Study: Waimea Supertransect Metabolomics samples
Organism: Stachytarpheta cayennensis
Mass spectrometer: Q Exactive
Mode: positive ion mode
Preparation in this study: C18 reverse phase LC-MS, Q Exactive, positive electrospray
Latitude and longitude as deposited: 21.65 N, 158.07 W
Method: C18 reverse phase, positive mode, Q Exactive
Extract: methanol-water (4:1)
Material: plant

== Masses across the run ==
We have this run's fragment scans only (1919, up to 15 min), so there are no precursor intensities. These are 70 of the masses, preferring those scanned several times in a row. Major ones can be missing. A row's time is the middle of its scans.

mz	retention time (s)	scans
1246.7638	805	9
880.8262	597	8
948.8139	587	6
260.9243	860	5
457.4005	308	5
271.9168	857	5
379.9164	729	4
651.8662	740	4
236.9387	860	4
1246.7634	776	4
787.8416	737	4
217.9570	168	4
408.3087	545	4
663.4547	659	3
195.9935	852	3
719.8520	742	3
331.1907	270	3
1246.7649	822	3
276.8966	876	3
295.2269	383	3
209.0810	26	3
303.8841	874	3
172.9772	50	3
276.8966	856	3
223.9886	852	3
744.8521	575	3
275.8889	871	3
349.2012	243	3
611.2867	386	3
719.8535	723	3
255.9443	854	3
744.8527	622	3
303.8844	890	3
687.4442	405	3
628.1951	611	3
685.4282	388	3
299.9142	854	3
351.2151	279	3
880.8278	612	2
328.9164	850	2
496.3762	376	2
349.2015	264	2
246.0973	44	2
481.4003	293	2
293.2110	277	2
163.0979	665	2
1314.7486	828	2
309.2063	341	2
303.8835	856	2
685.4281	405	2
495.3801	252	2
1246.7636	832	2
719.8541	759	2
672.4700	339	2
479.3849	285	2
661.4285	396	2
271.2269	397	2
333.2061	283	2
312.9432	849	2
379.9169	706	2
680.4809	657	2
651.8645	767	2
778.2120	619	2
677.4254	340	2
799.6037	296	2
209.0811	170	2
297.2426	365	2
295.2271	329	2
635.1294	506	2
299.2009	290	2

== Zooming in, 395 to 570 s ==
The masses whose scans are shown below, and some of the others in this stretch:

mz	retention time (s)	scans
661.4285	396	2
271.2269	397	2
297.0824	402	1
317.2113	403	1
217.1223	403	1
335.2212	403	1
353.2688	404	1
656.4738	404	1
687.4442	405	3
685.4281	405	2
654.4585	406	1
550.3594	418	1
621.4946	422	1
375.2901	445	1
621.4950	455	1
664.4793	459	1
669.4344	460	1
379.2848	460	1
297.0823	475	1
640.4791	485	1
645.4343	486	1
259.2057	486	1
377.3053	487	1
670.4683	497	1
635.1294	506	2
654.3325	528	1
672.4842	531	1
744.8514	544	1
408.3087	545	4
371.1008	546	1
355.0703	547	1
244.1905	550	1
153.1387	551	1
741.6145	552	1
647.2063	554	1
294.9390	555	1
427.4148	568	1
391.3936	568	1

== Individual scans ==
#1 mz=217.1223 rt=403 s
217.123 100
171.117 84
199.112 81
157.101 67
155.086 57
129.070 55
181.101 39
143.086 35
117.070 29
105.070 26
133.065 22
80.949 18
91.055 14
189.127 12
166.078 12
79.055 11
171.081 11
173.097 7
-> The ion is C14H17O2+. Confidence 1.00.
Annotated peaks: 217.123: C14H17O2+ (precursor) | 199.112: C14H15O+ (loss of H2O) | 189.127: C13H17O+ (loss of CO) | 181.101: C14H13+ (loss of 2 H2O) | 173.097: C12H13O+ (loss of C2H4O) | 171.117: C13H15+ (loss of CH2O2) | 171.081: C12H11O+ (loss of C2H6O) | 166.078: C13H10+• | 157.101: C12H13+ (loss of C2H4O2) | 155.086: C12H11+ (loss of C2H6O2) | 143.086: C11H11+ (loss of C3H6O2) | 133.065: C9H9O+ (loss of C5H8O) | 129.070: C10H9+ (loss of C4H8O2) | 117.070: C9H9+ | 105.070: C8H9+ | 91.055: C7H7+ | 79.055: C6H7+

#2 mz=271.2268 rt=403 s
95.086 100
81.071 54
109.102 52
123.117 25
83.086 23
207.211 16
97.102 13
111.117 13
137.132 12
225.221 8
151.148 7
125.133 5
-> C16H31O3+; most likely C16H30O3 as [M+H]+. No structure assigned. Confidence 0.86.
Annotated peaks: 225.221: C15H29O+ (loss of CH2O2) | 207.211: C15H27+ (loss of CH2O2 + H2O) | 151.148: C11H19+ | 137.132: C10H17+ | 125.133: C9H17+ | 123.117: C9H15+ | 111.117: C8H15+ | 109.102: C8H13+ | 97.102: C7H13+ | 95.086: C7H11+ | 83.086: C6H11+ | 81.071: C6H9+

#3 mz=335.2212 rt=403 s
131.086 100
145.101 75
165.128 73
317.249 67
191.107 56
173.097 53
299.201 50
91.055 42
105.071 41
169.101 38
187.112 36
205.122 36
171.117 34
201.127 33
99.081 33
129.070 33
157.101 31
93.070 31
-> The ion is C20H31O4+. Confidence 1.00.
Annotated peaks: 299.201: C20H27O2+ (loss of 2 H2O) | 201.127: C14H17O+ | 191.107: C12H15O2+ | 187.112: C13H15O+ | 173.097: C12H13O+ | 171.117: C13H15+ | 169.101: C13H13+ | 165.128: C11H17O+ | 157.101: C12H13+ | 145.101: C11H13+ | 131.086: C10H11+ | 129.070: C10H9+ | 105.071: C8H9+ | 99.081: C6H11O+ | 93.070: C7H9+ | 91.055: C7H7+

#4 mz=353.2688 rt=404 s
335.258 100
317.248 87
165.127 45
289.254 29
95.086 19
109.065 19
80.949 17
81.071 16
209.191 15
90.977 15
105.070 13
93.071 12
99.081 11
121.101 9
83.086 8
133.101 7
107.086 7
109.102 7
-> C21H37O4+; most likely C21H36O4 as [M+H]+. No structure assigned. Confidence 0.87.
Annotated peaks: 335.258: C21H35O3+ (loss of H2O) | 317.248: C21H33O2+ (loss of 2 H2O) | 289.254: C20H33O+ (loss of CH2O2 + H2O) | 209.191: C14H25O+ | 165.127: C11H17O+ | 133.101: C10H13+ | 121.101: C9H13+ | 109.102: C8H13+ | 109.065: C7H9O+ | 107.086: C8H11+ | 105.070: C8H9+ | 99.081: C6H11O+ | 95.086: C7H11+ | 93.071: C7H9+ | 83.086: C6H11+ | 81.071: C6H9+

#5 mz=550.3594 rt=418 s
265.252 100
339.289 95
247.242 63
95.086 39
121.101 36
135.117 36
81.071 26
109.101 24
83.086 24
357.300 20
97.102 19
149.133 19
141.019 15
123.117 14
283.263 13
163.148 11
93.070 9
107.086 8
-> C27H52NO10+; most likely C27H48O10 as [M+NH4]+. No structure assigned. Confidence 0.99.
Candidates for C27H48O10 [M+NH4]+, with the chance of each: CCCCCCCCC=CCCCCCCCC(=O)OCC(O)COC1OC(C(=O)O)C(O)C(O)C1O (in silico) (6%) | CCCCCCCCC=CCCCCCCCC(=O)OCC(CO)OC1OC(C(=O)O)C(O)C(O)C1O (in silico) (6%) | not listed (88%)
Annotated peaks: 357.300: C21H41O4+ | 339.289: C21H39O3+ | 283.263: C18H35O2+ | 265.252: C18H33O+ | 247.242: C18H31+ | 163.148: C12H19+ | 149.133: C11H17+ | 141.019: C6H5O4+ | 135.117: C10H15+ | 123.117: C9H15+ | 121.101: C9H13+ | 109.101: C8H13+ | 107.086: C8H11+ | 97.102: C7H13+ | 95.086: C7H11+ | 93.070: C7H9+ | 83.086: C6H11+ | 81.071: C6H9+

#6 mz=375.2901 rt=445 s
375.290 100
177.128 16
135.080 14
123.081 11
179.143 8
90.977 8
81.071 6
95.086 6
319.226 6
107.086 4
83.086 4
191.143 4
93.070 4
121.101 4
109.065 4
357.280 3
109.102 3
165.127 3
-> Best ion formula, uncertain: C24H39O3+. Confidence 0.87.
Annotated peaks: 375.290: C24H39O3+ (precursor) | 357.280: C24H37O2+ (loss of H2O) | 319.226: C20H31O3+ (loss of C4H8) | 191.143: C13H19O+ | 179.143: C12H19O+ | 177.128: C12H17O+ | 165.127: C11H17O+ | 135.080: C9H11O+ | 123.081: C8H11O+ | 121.101: C9H13+ | 109.102: C8H13+ | 109.065: C7H9O+ | 107.086: C8H11+ | 95.086: C7H11+ | 93.070: C7H9+ | 83.086: C6H11+ | 81.071: C6H9+

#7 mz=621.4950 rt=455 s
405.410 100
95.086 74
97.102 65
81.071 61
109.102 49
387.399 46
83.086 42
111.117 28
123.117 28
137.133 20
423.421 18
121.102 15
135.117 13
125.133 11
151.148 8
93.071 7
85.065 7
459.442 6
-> The ion is C34H69O9+. Confidence 0.99.
Annotated peaks: 459.442: C28H59O4+ | 423.421: C28H55O2+ | 151.148: C11H19+ | 137.133: C10H17+ | 135.117: C10H15+ | 125.133: C9H17+ | 123.117: C9H15+ | 121.102: C9H13+ | 111.117: C8H15+ | 109.102: C8H13+ | 97.102: C7H13+ | 95.086: C7H11+ | 93.071: C7H9+ | 85.065: C5H9O+ | 83.086: C6H11+ | 81.071: C6H9+

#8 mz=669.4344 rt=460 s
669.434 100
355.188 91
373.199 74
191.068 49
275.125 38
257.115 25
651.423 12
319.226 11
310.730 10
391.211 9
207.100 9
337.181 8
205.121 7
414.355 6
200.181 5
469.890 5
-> Best ion formula, uncertain: C38H62NaO8+.
Annotated peaks: 669.434: C38H62NaO8+ (precursor) | 651.423: C38H60NaO7+ (loss of H2O) | 373.199: C20H30NaO5+ | 355.188: C20H28NaO4+ | 337.181: C22H25O3+ | 319.226: C18H32NaO3+ | 257.115: C14H18NaO3+ | 207.100: C10H16NaO3+ | 205.121: C11H18NaO2+ | 191.068: C9H12NaO3+

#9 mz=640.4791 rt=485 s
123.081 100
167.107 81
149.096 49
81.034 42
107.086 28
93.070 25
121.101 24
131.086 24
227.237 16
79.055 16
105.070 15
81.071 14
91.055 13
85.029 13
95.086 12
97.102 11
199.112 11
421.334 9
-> C36H66NO8+; most likely C36H62O8 as [M+NH4]+. No structure assigned. This ion alone may not settle the call. Confidence 0.91.
Annotated peaks: 421.334: C26H45O4+ | 227.237: C15H31O+ | 199.112: C14H15O+ | 167.107: C10H15O2+ | 149.096: C10H13O+ | 131.086: C10H11+ | 123.081: C8H11O+ | 121.101: C9H13+ | 107.086: C8H11+ | 105.070: C8H9+ | 97.102: C7H13+ | 95.086: C7H11+ | 93.070: C7H9+ | 91.055: C7H7+ | 85.029: C4H5O2+ | 81.071: C6H9+ | 81.034: C5H5O+ | 79.055: C6H7+

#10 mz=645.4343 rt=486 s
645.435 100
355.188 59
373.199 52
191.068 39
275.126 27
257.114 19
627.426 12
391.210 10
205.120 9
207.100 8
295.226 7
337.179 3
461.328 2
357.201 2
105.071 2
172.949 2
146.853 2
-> Appears at about the same time as scan 9, and the two masses fit one molecule, C36H62O8, as [M+NH4]+ there and [M+Na]+ here. So this ion is probably C36H62NaO8+.
Annotated peaks: 645.435: C36H62NaO8+ (precursor) | 627.426: C36H60NaO7+ (loss of H2O) | 461.328: C28H45O5+ | 391.210: C20H32NaO6+ | 373.199: C20H30NaO5+ | 355.188: C20H28NaO4+ | 295.226: C16H32NaO3+ | 275.126: C14H20NaO4+ | 257.114: C14H18NaO3+ | 207.100: C10H16NaO3+ | 205.120: C11H18NaO2+ | 191.068: C9H12NaO3+

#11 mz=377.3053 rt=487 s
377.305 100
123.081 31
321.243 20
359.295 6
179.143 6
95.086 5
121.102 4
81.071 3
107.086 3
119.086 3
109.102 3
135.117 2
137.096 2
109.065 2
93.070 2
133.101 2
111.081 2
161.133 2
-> The ion is C24H41O3+. Confidence 0.99.
Annotated peaks: 377.305: C24H41O3+ (precursor) | 359.295: C24H39O2+ (loss of H2O) | 321.243: C20H33O3+ (loss of C4H8) | 179.143: C12H19O+ | 161.133: C12H17+ | 137.096: C9H13O+ | 135.117: C10H15+ | 133.101: C10H13+ | 123.081: C8H11O+ | 121.102: C9H13+ | 119.086: C9H11+ | 111.081: C7H11O+ | 109.102: C8H13+ | 109.065: C7H9O+ | 107.086: C8H11+ | 95.086: C7H11+ | 93.070: C7H9+ | 81.071: C6H9+

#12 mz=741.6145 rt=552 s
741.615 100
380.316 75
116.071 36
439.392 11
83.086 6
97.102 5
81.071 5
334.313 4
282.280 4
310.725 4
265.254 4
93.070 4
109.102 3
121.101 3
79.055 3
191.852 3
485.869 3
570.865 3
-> Formula candidates: C46H81N2O5+ 0.19.

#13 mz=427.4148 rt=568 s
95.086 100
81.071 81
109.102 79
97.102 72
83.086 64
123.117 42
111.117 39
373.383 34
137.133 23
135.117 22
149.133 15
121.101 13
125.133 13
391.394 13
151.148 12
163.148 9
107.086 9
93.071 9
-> The ion is C27H55O3+. Confidence 0.98.
Annotated peaks: 391.394: C27H51O+ (loss of 2 H2O) | 373.383: C27H49+ (loss of 3 H2O) | 163.148: C12H19+ | 151.148: C11H19+ | 149.133: C11H17+ | 137.133: C10H17+ | 135.117: C10H15+ | 125.133: C9H17+ | 123.117: C9H15+ | 121.101: C9H13+ | 111.117: C8H15+ | 109.102: C8H13+ | 107.086: C8H11+ | 97.102: C7H13+ | 95.086: C7H11+ | 93.071: C7H9+ | 83.086: C6H11+ | 81.071: C6H9+

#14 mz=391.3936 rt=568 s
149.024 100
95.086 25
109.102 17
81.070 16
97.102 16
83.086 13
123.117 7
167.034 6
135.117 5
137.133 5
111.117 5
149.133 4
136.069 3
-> Unassigned.

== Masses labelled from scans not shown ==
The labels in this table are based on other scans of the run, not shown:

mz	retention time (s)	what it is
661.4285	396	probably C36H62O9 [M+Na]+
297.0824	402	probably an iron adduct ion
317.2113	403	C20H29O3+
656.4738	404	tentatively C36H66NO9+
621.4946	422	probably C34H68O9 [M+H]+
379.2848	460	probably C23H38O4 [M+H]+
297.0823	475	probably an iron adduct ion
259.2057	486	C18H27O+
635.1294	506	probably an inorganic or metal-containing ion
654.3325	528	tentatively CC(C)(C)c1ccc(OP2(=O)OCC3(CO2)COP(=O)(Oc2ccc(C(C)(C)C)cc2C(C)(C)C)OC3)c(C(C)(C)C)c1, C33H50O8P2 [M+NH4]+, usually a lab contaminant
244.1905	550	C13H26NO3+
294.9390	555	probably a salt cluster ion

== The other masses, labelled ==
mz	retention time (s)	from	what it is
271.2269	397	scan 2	probably C16H30O3 [M+H]+
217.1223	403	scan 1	C14H17O2+
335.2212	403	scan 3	C20H31O4+
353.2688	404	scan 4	probably C21H36O4 [M+H]+
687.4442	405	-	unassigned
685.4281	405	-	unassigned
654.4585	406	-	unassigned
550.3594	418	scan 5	probably C27H48O10 [M+NH4]+
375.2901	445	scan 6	tentatively C24H39O3+
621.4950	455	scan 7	C34H69O9+
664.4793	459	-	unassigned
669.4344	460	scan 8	tentatively C38H62NaO8+
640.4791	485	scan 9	probably C36H62O8 [M+NH4]+
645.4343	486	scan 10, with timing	probably [M+Na]+ of the molecule that gives 640.4791 (C36H62O8)
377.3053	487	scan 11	C24H41O3+
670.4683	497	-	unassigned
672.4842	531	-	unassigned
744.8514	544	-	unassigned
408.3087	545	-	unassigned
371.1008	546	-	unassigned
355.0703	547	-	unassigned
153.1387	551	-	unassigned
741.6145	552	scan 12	unassigned
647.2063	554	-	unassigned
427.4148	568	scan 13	C27H55O3+
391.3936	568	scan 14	unassigned

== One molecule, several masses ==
- At 485 s, 2 masses probably come from one molecule, C36H62O8: 640.4791 [M+NH4]+ and 645.4343 [M+Na]+.